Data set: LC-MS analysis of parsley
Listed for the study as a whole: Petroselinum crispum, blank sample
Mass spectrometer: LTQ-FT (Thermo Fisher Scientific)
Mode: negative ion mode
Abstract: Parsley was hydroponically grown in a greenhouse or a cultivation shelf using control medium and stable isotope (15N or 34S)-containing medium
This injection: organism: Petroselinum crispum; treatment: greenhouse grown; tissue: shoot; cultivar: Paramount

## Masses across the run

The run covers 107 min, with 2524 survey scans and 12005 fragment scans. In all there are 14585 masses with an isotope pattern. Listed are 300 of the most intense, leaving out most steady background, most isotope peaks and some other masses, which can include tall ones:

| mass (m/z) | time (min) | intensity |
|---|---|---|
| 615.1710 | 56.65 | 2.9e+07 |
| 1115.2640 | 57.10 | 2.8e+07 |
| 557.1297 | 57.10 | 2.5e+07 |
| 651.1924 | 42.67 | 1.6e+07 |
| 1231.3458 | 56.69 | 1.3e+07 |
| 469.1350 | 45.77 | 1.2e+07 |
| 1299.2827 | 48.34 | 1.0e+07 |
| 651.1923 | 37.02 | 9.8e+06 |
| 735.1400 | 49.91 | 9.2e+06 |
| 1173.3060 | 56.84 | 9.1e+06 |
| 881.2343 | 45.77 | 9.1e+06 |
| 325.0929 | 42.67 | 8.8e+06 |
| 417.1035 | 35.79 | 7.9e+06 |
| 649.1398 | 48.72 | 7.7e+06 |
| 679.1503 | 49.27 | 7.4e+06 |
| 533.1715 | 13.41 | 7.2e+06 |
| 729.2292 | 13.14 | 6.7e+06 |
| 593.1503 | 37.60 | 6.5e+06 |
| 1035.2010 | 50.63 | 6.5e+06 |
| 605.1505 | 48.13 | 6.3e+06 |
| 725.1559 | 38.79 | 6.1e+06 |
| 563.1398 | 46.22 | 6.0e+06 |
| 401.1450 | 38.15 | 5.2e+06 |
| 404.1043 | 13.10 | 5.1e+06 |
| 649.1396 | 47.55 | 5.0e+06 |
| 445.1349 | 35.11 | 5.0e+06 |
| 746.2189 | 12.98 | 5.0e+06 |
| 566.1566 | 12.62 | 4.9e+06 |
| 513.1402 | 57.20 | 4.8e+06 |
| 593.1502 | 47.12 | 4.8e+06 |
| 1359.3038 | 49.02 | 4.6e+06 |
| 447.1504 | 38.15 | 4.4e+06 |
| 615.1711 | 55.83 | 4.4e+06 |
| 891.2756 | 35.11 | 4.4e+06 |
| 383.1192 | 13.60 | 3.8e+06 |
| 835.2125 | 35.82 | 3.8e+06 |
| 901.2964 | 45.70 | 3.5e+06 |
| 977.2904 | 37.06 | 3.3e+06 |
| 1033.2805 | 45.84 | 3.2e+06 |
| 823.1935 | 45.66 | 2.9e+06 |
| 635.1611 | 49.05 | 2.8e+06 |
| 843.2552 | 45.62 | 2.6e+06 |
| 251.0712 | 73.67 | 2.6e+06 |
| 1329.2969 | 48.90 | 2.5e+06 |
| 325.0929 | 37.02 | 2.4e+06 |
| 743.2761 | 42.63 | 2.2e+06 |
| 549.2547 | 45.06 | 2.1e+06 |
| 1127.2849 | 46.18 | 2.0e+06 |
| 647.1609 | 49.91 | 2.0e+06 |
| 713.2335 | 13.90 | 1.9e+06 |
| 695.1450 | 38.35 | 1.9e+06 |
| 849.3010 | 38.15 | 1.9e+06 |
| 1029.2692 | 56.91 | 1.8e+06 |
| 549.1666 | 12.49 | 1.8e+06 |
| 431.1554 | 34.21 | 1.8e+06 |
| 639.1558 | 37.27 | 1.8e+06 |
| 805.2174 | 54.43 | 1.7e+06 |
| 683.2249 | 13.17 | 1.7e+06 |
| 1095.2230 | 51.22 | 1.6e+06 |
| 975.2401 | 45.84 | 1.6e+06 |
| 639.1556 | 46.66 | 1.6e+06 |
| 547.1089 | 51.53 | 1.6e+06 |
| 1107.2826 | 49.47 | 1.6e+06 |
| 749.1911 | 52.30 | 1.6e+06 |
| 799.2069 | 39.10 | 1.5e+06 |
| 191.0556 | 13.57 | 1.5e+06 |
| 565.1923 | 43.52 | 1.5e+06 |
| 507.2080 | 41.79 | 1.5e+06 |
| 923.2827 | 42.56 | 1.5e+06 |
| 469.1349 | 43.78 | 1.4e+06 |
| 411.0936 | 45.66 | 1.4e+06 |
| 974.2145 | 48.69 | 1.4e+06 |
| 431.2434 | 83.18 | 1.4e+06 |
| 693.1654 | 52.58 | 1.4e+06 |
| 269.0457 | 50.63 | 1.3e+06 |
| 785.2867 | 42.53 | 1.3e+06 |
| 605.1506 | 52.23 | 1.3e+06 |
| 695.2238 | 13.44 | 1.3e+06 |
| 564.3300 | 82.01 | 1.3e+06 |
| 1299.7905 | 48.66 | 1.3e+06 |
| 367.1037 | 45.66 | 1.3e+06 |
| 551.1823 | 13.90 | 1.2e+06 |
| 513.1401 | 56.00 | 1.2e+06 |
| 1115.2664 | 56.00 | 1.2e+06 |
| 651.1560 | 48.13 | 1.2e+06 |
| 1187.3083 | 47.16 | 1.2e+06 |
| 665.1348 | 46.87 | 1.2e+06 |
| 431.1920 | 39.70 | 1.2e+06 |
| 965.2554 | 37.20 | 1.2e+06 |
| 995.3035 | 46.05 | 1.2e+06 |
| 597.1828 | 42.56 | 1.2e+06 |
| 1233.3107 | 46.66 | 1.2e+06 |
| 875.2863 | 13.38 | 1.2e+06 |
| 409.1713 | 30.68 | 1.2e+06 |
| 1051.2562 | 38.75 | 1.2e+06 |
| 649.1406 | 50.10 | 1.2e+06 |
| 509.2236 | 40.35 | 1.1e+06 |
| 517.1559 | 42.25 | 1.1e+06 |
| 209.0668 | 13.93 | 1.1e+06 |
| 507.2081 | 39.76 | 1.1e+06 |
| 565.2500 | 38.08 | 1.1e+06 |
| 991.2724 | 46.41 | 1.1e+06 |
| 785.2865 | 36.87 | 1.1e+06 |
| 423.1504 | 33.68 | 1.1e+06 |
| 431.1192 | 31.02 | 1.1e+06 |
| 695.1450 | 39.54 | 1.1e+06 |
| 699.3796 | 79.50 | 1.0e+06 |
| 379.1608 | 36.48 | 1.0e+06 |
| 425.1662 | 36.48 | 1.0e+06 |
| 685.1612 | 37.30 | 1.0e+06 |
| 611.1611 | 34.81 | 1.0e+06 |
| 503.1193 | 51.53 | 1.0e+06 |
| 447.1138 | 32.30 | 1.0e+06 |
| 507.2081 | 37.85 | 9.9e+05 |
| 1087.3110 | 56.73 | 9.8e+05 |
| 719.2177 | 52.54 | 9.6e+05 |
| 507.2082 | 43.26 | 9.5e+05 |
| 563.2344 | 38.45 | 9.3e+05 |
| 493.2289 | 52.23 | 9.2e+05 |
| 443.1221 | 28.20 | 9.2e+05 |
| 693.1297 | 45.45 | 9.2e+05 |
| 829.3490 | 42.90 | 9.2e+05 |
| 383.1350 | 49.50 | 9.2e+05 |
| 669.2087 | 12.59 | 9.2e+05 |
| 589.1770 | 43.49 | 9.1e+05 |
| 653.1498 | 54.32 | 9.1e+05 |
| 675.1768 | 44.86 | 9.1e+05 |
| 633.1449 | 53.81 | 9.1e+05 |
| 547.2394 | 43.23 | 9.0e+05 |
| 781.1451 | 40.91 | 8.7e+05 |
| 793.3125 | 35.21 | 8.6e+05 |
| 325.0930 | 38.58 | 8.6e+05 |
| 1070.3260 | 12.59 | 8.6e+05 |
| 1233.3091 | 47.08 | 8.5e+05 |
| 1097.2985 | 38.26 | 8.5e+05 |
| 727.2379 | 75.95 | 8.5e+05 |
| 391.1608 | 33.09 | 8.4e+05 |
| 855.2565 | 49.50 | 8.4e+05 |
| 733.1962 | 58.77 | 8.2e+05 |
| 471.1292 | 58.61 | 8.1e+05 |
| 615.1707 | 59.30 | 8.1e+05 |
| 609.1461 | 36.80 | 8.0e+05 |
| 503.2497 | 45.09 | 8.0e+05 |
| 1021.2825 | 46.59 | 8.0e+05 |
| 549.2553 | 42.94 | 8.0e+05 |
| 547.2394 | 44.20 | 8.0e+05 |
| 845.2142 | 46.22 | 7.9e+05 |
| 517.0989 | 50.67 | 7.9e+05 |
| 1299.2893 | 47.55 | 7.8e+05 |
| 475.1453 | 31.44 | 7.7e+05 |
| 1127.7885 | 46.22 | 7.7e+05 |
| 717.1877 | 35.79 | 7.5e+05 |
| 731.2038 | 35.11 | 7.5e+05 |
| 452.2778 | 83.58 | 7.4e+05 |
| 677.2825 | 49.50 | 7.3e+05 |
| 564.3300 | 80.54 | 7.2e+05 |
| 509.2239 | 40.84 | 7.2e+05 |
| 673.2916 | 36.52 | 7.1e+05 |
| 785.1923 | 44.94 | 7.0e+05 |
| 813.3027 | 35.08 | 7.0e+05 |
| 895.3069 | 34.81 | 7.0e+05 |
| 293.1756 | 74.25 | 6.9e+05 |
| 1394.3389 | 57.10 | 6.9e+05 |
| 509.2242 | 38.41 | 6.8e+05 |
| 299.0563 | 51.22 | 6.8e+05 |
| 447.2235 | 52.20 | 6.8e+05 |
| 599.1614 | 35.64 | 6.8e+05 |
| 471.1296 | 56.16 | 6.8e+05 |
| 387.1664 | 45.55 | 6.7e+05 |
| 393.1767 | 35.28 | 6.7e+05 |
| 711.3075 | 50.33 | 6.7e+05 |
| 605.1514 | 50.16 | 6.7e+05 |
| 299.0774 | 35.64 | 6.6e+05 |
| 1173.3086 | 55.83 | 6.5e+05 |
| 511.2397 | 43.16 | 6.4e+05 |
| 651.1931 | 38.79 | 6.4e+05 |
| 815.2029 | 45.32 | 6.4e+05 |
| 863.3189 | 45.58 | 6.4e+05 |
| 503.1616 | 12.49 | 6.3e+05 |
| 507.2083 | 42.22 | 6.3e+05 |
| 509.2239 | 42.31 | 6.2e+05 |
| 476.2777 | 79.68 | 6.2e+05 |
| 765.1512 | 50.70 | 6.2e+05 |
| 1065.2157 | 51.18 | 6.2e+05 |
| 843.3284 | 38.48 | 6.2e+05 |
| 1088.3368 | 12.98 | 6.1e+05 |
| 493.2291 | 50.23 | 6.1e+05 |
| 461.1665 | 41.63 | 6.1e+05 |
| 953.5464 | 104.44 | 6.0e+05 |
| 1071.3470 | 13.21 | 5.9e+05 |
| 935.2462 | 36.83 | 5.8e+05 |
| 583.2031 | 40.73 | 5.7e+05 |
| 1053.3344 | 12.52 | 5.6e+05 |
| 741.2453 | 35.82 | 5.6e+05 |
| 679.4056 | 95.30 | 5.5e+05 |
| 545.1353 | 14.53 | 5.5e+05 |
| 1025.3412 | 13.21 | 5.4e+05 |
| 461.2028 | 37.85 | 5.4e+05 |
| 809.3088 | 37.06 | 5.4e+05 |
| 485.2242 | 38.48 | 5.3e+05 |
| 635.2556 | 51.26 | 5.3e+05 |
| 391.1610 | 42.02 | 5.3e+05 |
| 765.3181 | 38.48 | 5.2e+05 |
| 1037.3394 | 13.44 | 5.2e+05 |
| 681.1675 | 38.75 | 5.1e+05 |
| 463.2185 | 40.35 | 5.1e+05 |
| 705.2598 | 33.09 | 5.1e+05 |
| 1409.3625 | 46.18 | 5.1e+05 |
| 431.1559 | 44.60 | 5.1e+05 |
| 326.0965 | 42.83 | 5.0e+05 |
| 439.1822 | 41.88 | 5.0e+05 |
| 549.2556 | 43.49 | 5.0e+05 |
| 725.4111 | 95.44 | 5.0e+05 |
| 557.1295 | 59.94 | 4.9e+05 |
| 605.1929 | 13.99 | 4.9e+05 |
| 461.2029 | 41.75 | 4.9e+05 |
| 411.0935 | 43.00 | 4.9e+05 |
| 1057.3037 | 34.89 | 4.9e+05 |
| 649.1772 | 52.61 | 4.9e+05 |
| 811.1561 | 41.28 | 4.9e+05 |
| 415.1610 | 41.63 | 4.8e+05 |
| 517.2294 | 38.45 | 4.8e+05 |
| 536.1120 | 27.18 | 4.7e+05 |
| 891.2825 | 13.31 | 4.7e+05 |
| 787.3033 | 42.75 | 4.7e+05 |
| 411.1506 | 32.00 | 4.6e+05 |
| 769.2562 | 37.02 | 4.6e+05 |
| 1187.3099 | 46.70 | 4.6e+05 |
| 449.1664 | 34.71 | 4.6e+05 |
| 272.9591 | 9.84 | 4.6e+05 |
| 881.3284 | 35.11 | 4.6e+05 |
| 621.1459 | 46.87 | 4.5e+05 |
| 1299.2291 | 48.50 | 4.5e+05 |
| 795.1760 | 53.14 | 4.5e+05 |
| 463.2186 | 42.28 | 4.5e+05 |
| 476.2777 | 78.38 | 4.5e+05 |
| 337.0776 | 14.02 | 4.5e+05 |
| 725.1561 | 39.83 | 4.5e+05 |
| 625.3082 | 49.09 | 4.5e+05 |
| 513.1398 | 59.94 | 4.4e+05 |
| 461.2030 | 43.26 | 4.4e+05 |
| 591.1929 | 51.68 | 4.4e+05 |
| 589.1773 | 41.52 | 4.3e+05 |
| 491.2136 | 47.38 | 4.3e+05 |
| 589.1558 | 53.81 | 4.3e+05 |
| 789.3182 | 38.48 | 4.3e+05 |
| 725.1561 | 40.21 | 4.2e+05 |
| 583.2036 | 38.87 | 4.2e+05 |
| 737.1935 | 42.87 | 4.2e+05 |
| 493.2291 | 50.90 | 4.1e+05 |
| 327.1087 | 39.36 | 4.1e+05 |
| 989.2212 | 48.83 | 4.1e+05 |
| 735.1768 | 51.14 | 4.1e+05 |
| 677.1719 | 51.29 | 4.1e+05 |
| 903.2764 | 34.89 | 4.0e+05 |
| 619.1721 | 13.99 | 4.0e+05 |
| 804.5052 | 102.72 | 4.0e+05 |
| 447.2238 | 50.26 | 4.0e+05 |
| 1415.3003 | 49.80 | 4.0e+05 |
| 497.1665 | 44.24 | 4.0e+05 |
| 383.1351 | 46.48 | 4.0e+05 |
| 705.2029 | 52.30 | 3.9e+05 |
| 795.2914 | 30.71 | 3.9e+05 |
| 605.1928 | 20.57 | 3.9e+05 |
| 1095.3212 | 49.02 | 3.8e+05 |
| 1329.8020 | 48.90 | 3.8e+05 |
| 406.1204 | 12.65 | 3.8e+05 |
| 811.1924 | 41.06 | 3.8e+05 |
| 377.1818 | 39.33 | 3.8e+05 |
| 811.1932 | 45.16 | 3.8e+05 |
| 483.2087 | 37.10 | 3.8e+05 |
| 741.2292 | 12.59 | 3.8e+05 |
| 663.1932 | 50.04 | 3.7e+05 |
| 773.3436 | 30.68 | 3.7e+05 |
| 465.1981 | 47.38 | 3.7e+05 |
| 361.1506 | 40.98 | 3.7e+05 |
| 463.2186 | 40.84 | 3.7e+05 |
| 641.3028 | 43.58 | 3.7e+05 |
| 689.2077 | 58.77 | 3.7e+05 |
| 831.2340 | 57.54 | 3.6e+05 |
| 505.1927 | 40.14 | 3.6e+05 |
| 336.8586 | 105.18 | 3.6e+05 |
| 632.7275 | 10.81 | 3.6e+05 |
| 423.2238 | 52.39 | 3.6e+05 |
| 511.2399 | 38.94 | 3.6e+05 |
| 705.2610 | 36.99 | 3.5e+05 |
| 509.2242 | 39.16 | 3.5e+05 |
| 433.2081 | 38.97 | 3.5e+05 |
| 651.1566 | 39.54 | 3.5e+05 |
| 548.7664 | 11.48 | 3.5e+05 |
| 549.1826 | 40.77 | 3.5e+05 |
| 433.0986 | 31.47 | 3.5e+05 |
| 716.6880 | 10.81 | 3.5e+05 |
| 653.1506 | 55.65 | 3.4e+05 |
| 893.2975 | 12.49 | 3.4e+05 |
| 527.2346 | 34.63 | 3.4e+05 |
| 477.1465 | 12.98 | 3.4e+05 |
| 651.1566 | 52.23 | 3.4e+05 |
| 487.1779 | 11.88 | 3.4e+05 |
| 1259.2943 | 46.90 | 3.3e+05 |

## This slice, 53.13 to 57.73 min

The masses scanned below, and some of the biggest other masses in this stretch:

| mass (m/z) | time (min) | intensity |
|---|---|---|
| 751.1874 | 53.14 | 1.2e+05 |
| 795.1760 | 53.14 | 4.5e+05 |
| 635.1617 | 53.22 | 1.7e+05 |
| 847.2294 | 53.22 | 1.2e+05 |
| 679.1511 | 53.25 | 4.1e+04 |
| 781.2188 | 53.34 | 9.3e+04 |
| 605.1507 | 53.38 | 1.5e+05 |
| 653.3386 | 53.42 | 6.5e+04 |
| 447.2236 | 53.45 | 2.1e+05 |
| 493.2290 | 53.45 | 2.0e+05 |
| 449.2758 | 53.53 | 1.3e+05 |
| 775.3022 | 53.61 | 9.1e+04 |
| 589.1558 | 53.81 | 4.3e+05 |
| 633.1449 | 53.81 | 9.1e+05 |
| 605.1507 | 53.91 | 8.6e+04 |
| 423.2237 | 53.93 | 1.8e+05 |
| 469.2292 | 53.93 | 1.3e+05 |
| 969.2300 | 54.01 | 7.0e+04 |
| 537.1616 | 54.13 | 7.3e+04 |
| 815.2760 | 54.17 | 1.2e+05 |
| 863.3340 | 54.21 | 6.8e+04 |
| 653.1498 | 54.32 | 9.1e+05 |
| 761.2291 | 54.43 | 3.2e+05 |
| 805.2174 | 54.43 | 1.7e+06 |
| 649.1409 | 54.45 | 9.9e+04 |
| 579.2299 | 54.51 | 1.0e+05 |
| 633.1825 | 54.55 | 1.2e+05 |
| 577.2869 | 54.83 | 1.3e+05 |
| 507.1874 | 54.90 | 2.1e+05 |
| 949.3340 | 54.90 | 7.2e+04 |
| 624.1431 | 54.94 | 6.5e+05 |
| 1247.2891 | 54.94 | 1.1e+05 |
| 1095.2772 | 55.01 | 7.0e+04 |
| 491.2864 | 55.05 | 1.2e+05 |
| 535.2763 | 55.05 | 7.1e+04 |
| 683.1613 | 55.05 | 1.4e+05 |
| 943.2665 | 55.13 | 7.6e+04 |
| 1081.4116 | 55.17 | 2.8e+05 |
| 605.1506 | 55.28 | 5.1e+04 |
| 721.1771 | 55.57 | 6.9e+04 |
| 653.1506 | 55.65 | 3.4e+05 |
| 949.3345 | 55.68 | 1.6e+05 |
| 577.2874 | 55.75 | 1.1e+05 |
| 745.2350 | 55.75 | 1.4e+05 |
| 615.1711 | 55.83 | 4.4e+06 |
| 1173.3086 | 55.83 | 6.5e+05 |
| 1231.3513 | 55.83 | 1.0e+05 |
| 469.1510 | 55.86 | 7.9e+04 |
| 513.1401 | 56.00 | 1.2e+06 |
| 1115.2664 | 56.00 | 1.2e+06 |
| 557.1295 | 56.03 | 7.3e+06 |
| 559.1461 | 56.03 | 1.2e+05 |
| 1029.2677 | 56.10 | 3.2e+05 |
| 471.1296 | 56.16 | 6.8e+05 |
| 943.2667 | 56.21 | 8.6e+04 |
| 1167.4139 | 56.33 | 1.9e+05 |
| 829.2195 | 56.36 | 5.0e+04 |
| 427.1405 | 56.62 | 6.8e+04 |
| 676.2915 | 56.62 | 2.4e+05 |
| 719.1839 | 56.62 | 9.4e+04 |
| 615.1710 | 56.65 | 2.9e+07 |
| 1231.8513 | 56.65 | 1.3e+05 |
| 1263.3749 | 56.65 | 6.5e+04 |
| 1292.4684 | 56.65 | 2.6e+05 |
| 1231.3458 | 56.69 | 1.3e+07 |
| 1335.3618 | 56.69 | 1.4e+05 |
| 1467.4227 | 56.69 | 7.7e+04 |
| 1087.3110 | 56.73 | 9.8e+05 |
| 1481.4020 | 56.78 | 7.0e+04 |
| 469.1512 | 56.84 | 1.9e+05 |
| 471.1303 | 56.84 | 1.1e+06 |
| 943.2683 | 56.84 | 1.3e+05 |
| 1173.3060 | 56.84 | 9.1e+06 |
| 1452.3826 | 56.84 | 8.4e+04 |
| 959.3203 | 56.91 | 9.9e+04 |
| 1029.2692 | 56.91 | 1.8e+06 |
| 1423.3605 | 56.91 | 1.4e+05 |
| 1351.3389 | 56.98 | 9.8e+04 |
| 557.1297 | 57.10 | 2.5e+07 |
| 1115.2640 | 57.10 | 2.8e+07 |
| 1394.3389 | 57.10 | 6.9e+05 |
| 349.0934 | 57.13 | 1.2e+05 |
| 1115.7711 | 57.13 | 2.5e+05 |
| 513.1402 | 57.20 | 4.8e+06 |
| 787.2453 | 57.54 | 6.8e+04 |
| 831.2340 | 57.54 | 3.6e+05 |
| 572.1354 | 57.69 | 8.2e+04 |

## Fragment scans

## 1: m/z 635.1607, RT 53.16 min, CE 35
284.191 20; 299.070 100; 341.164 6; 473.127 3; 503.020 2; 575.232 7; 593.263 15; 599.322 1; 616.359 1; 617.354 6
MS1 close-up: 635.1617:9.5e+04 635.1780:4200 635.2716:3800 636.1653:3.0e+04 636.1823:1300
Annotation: Tentative composition C29H31O16-. (p = 0.78).
Possible structures for C29H34O17 [M-H-H2O]- (probability): Monoxerutin, CC1OC(OCC2OC(Oc3c(-c4ccc(O)c(O)c4)oc4cc(OCCO)cc(O)c4c3=O)C(O)C(O)C2O)C(O)C(O)C1O: 0.13 | other: 0.87

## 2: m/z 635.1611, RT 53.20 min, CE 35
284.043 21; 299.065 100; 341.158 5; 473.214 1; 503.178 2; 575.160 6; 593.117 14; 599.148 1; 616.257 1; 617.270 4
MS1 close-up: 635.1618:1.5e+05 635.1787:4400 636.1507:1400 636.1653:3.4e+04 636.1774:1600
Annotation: Precursor loses C3H6 to 593.117. Tentative composition C29H31O16-. This scan alone may not settle the call. Much of the strong signal is not assigned to this ion.

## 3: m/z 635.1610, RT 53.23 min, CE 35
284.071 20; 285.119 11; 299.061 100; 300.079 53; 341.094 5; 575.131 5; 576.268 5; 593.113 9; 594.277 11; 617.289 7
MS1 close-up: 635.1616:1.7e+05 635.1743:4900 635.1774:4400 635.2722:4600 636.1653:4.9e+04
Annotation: Tentative composition C29H31O16-.

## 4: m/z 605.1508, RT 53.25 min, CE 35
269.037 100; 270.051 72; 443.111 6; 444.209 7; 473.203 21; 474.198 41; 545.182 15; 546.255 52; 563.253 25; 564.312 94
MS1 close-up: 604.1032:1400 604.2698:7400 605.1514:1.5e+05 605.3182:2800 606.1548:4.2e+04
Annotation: Tentative composition C28H29O15-. This scan alone may not settle the call. Much of the strong signal is not assigned to this ion.

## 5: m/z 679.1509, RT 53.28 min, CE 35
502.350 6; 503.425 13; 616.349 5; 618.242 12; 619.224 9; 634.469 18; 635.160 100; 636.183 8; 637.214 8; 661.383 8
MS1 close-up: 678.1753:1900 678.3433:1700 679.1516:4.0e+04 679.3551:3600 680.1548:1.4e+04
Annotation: Precursor loses CO2 to 635.160. Tentative formulas, best first: C30H31O18- 0.25. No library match.

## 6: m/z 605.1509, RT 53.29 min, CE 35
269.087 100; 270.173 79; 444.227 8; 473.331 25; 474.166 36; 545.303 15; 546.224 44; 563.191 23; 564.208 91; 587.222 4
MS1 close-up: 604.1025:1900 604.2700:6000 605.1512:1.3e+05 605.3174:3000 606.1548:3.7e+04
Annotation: Tentative composition C28H29O15-. Much of the strong signal is not assigned to this ion.

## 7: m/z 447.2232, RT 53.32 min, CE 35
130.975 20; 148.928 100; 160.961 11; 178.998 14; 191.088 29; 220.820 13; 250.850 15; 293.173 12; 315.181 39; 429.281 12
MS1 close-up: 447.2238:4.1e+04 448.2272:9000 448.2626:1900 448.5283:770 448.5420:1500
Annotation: Precursor loses C5H8O4 to 315.181. Tentative composition C21H35O10-. Much of the strong signal is not assigned to this ion.

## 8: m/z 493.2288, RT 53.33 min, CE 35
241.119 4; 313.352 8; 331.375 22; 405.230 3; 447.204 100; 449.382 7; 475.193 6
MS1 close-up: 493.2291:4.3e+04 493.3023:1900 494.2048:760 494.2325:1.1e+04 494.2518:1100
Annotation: Tentative composition C22H37O12-. Another ion of the same compound would help confirm this. Much of the strong signal is not assigned to this ion.

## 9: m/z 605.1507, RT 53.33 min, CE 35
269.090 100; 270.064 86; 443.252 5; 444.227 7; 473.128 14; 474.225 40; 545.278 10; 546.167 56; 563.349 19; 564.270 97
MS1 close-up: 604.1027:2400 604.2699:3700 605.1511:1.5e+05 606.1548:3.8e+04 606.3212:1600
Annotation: Tentative composition C28H29O15-. This scan alone may not settle the call. Much of the strong signal is not assigned to this ion.

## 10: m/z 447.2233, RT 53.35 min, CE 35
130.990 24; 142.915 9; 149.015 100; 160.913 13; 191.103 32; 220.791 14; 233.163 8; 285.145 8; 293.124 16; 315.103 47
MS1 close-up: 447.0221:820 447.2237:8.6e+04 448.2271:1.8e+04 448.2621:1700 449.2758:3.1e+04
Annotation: Tentative composition C21H35O10-. This scan alone may not settle the call. Much of the strong signal is not assigned to this ion.

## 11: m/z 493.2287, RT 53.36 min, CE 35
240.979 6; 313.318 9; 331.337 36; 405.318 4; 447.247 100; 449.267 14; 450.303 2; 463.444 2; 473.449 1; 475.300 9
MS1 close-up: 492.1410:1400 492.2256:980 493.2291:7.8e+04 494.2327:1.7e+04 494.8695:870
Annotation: Tentative composition C22H37O12-. Another ion of the same compound would help confirm this. Much of the strong signal is not assigned to this ion.

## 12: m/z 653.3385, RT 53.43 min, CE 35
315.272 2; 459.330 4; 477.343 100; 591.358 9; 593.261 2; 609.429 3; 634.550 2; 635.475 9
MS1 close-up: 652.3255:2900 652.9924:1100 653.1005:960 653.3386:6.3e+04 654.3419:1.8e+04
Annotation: Tentative formulas, best first: C31H57O10S2- 0.10. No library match.

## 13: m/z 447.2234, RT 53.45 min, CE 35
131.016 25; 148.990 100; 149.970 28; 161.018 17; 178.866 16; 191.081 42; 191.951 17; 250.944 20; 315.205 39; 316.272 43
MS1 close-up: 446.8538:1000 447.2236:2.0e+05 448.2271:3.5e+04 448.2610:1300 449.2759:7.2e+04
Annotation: Tentative composition C21H35O10-. This scan alone may not settle the call. Much of the strong signal is not assigned to this ion.

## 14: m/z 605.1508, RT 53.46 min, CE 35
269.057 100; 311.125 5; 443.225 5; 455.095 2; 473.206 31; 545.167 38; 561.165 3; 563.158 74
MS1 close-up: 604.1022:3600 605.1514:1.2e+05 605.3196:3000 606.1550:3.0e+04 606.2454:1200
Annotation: Tentative composition C28H29O15-. This scan alone may not settle the call. Much of the strong signal is not assigned to this ion.

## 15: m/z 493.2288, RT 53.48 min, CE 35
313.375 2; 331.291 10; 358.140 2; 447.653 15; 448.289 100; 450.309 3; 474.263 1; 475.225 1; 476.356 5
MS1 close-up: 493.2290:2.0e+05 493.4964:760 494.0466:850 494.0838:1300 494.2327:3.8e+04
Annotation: Tentative composition C22H37O12-. Another ion of the same compound would help confirm this. Much of the strong signal is not assigned to this ion.

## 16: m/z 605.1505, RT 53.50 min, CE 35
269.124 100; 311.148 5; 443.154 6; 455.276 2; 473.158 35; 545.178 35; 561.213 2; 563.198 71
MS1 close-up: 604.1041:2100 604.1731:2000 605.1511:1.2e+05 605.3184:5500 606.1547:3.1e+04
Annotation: Tentative composition C28H29O15-. This scan alone may not settle the call. Much of the strong signal is not assigned to this ion.

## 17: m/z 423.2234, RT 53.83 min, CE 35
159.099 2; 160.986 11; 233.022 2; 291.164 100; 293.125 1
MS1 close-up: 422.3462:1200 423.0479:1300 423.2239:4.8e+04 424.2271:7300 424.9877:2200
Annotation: Tentative composition C19H35O10-. Another ion of the same compound would help confirm this.

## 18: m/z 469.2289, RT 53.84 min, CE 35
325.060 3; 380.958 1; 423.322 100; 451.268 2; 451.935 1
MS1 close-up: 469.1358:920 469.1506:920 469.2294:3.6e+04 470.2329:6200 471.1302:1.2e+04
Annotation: Tentative composition C20H37O12-. This scan alone may not settle the call. Much of the strong signal is not assigned to this ion.

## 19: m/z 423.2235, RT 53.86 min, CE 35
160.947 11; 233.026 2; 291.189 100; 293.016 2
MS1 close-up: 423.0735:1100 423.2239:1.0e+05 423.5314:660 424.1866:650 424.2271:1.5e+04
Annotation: Tentative composition C19H35O10-. Another ion of the same compound would help confirm this. Much of the strong signal is not assigned to this ion.

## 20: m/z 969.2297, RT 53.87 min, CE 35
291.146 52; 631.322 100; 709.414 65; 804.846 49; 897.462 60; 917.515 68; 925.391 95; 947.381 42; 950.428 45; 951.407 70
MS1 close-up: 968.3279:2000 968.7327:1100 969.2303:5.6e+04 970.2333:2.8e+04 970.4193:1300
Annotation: Tentative composition C45H45O24-. Much of the strong signal is not assigned to this ion.

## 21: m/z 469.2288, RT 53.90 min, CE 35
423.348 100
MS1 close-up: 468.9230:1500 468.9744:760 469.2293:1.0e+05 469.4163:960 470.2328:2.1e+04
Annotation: Tentative composition C20H37O12-. This scan alone may not settle the call. Much of the strong signal is not assigned to this ion.

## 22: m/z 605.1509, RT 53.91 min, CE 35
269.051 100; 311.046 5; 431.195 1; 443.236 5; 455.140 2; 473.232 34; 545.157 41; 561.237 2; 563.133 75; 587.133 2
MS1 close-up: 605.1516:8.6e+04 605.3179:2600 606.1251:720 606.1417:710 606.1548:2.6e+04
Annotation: Tentative composition C28H29O15-. This scan alone may not settle the call. Much of the strong signal is not assigned to this ion.

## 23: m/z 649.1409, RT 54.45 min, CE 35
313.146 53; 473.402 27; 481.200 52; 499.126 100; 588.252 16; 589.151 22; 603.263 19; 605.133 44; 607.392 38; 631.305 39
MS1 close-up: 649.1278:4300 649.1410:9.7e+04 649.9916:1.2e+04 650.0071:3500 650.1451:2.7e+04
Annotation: Tentative composition C29H29O17-. Much of the strong signal is not assigned to this ion.

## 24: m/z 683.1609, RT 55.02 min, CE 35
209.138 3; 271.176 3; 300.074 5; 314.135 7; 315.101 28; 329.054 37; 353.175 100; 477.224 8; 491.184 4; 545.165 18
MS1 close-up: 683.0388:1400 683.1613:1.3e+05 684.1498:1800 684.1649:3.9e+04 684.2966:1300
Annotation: Tentative composition C33H31O16-. This scan alone may not settle the call. (p = 0.69)

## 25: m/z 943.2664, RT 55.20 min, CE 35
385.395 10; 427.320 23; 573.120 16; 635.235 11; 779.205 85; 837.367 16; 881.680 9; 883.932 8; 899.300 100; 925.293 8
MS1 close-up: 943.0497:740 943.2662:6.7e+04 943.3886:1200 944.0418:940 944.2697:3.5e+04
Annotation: Tentative composition C48H47O20-.

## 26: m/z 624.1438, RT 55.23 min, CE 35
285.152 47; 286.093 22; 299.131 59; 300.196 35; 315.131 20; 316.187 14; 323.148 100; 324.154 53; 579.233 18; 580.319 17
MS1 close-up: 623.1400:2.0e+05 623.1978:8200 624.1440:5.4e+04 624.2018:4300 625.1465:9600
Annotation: Tentative composition C31H27O14-. What was isolated is the M+1 isotope of that ion.

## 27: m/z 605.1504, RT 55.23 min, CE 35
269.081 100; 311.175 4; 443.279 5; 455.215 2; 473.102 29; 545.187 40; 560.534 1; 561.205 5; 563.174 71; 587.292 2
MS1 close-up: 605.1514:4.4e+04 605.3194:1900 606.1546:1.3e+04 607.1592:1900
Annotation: Tentative composition C28H29O15-. This scan alone may not settle the call. Much of the strong signal is not assigned to this ion.

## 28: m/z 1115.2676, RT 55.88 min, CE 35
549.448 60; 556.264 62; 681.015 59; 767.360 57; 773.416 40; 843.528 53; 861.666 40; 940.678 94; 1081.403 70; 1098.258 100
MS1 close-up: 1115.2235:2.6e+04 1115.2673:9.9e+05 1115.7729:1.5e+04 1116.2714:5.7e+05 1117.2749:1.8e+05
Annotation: Tentative composition C54H51O26-. This scan alone may not settle the call. Much of the strong signal is not assigned to this ion.

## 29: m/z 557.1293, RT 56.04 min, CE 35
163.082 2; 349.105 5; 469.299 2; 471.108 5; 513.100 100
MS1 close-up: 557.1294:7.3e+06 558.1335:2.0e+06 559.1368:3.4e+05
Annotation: Tentative formulas, best first: C20H30O16P- 0.14. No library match.

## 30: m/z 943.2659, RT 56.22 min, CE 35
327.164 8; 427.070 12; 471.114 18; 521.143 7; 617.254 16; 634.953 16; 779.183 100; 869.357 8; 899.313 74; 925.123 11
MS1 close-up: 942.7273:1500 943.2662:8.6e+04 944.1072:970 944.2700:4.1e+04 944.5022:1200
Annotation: Tentative composition C48H47O20-. (p = 0.54)

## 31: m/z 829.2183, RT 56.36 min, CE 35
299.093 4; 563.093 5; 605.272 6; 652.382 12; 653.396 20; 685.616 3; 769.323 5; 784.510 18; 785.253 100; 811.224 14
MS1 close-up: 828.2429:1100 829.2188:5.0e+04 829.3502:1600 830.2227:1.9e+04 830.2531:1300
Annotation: Tentative composition C39H41O20-. Much of the strong signal is not assigned to this ion.

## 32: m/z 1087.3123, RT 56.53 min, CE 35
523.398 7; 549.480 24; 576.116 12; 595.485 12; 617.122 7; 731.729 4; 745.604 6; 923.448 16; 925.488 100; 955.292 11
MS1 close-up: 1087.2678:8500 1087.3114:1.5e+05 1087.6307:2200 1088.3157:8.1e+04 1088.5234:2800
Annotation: Tentative composition C54H55O24-. This scan alone may not settle the call. Much of the strong signal is not assigned to this ion.

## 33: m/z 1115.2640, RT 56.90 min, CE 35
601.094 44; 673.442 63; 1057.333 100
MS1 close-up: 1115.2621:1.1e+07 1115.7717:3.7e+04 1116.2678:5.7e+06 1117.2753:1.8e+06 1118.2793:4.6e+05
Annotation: Tentative composition C54H51O26-. This scan alone may not settle the call. Much of the strong signal is not assigned to this ion.

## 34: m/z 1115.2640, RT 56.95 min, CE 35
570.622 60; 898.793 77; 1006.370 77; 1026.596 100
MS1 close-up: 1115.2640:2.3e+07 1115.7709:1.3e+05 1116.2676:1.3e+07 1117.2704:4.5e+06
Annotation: Tentative composition C54H51O26-. This scan alone may not settle the call. Much of the strong signal is not assigned to this ion.

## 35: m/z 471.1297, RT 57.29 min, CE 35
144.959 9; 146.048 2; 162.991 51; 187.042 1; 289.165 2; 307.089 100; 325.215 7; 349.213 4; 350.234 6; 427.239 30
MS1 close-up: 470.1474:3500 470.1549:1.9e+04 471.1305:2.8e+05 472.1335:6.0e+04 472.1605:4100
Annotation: Ion formula C24H23O10-; adduct and structure open. This scan alone may not settle the call. Much of the strong signal is not assigned to this ion.

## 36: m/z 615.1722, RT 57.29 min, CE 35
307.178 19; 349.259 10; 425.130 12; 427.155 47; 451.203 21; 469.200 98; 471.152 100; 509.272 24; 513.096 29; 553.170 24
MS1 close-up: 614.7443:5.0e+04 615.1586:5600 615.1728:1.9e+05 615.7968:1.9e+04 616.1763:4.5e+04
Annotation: Tentative formulas, best first: C22H37N2O14P2- 0.22. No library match.

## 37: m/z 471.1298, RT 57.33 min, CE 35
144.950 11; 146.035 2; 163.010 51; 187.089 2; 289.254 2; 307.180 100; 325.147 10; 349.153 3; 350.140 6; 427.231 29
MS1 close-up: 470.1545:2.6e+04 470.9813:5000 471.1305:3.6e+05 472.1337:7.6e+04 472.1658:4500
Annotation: Ion formula C24H23O10-; adduct and structure open. This scan alone may not settle the call. Much of the strong signal is not assigned to this ion.

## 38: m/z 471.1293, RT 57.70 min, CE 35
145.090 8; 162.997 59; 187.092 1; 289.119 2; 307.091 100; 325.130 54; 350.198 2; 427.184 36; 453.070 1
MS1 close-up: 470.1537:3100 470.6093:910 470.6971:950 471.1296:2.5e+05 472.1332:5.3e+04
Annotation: Tentative formulas, best first: C26H20FN4O2S- 0.30. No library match.

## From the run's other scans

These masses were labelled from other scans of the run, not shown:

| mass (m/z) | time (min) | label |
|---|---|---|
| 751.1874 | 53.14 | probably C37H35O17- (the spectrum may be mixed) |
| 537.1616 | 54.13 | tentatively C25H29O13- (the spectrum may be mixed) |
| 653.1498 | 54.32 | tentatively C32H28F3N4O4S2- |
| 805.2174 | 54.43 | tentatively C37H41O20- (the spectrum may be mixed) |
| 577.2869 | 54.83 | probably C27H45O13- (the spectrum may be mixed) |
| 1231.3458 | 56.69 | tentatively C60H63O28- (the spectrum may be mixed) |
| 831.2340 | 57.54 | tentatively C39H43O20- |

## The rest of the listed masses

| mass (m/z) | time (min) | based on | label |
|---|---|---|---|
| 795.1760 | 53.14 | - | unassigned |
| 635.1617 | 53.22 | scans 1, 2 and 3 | tentatively C29H31O16- |
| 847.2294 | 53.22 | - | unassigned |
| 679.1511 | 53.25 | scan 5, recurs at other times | unassigned (perhaps background, or a peak's tail) |
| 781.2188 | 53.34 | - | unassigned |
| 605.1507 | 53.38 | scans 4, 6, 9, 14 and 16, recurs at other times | tentatively C28H29O15- (the spectrum may be mixed) (perhaps background, or a peak's tail) |
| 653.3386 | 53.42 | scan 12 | unassigned |
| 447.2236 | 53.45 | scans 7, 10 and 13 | tentatively C21H35O10- (the spectrum may be mixed) |
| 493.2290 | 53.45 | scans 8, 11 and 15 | tentatively C22H37O12- (the spectrum may be mixed) |
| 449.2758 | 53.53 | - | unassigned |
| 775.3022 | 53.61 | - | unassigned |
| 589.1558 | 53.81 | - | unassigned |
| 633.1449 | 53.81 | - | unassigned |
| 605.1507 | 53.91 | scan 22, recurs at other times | tentatively C28H29O15- (the spectrum may be mixed) (perhaps background, or a peak's tail) |
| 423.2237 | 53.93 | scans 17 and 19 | tentatively C19H35O10- |
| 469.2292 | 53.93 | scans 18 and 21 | tentatively C20H37O12- (the spectrum may be mixed) |
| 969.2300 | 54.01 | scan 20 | tentatively C45H45O24- (the spectrum may be mixed) |
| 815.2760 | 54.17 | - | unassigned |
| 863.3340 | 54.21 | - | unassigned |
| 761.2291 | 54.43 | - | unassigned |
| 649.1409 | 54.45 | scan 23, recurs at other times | tentatively C29H29O17- (the spectrum may be mixed) (perhaps background, or a peak's tail) |
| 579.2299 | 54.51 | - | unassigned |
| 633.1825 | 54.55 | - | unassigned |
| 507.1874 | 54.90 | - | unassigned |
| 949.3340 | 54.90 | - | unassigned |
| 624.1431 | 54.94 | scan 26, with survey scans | probably an isotope peak of 623.1394 |
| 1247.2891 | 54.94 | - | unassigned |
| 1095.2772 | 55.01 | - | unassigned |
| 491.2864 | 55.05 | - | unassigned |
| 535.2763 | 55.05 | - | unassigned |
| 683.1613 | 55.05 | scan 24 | tentatively C33H31O16- |
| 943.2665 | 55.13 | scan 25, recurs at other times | tentatively C48H47O20- (perhaps background, or a peak's tail) |
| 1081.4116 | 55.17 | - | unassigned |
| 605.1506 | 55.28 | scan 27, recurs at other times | tentatively C28H29O15- (the spectrum may be mixed) (perhaps background, or a peak's tail) |
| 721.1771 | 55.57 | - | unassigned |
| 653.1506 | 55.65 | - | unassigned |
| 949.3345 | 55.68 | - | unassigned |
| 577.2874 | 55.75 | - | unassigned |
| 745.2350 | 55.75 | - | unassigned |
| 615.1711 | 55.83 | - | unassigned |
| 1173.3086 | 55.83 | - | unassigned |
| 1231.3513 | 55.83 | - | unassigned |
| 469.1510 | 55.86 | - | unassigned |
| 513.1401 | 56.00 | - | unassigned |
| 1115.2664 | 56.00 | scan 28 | tentatively C54H51O26- (the spectrum may be mixed) |
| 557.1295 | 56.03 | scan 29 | unassigned |
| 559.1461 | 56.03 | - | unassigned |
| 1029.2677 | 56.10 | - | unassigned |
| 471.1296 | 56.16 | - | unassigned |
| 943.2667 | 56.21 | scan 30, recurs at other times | tentatively C48H47O20- (perhaps background, or a peak's tail) |
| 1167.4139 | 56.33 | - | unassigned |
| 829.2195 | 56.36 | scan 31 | tentatively C39H41O20- (the spectrum may be mixed) |
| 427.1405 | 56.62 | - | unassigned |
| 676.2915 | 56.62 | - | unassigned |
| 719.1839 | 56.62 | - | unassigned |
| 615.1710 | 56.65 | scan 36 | unassigned |
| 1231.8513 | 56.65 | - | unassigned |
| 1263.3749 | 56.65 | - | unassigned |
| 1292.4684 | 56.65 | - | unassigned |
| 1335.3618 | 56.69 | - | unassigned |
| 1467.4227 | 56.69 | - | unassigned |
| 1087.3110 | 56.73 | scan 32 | tentatively C54H55O24- (the spectrum may be mixed) |
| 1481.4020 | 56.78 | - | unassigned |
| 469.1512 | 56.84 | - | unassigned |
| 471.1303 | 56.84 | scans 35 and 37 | probably C24H23O10- (the spectrum may be mixed) |
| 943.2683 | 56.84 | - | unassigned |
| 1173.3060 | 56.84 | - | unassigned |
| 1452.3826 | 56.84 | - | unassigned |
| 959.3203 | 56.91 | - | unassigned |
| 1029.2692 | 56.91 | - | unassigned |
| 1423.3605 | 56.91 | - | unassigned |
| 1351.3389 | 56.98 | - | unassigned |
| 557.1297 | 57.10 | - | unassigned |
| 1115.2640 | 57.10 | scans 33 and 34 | tentatively C54H51O26- (the spectrum may be mixed) |
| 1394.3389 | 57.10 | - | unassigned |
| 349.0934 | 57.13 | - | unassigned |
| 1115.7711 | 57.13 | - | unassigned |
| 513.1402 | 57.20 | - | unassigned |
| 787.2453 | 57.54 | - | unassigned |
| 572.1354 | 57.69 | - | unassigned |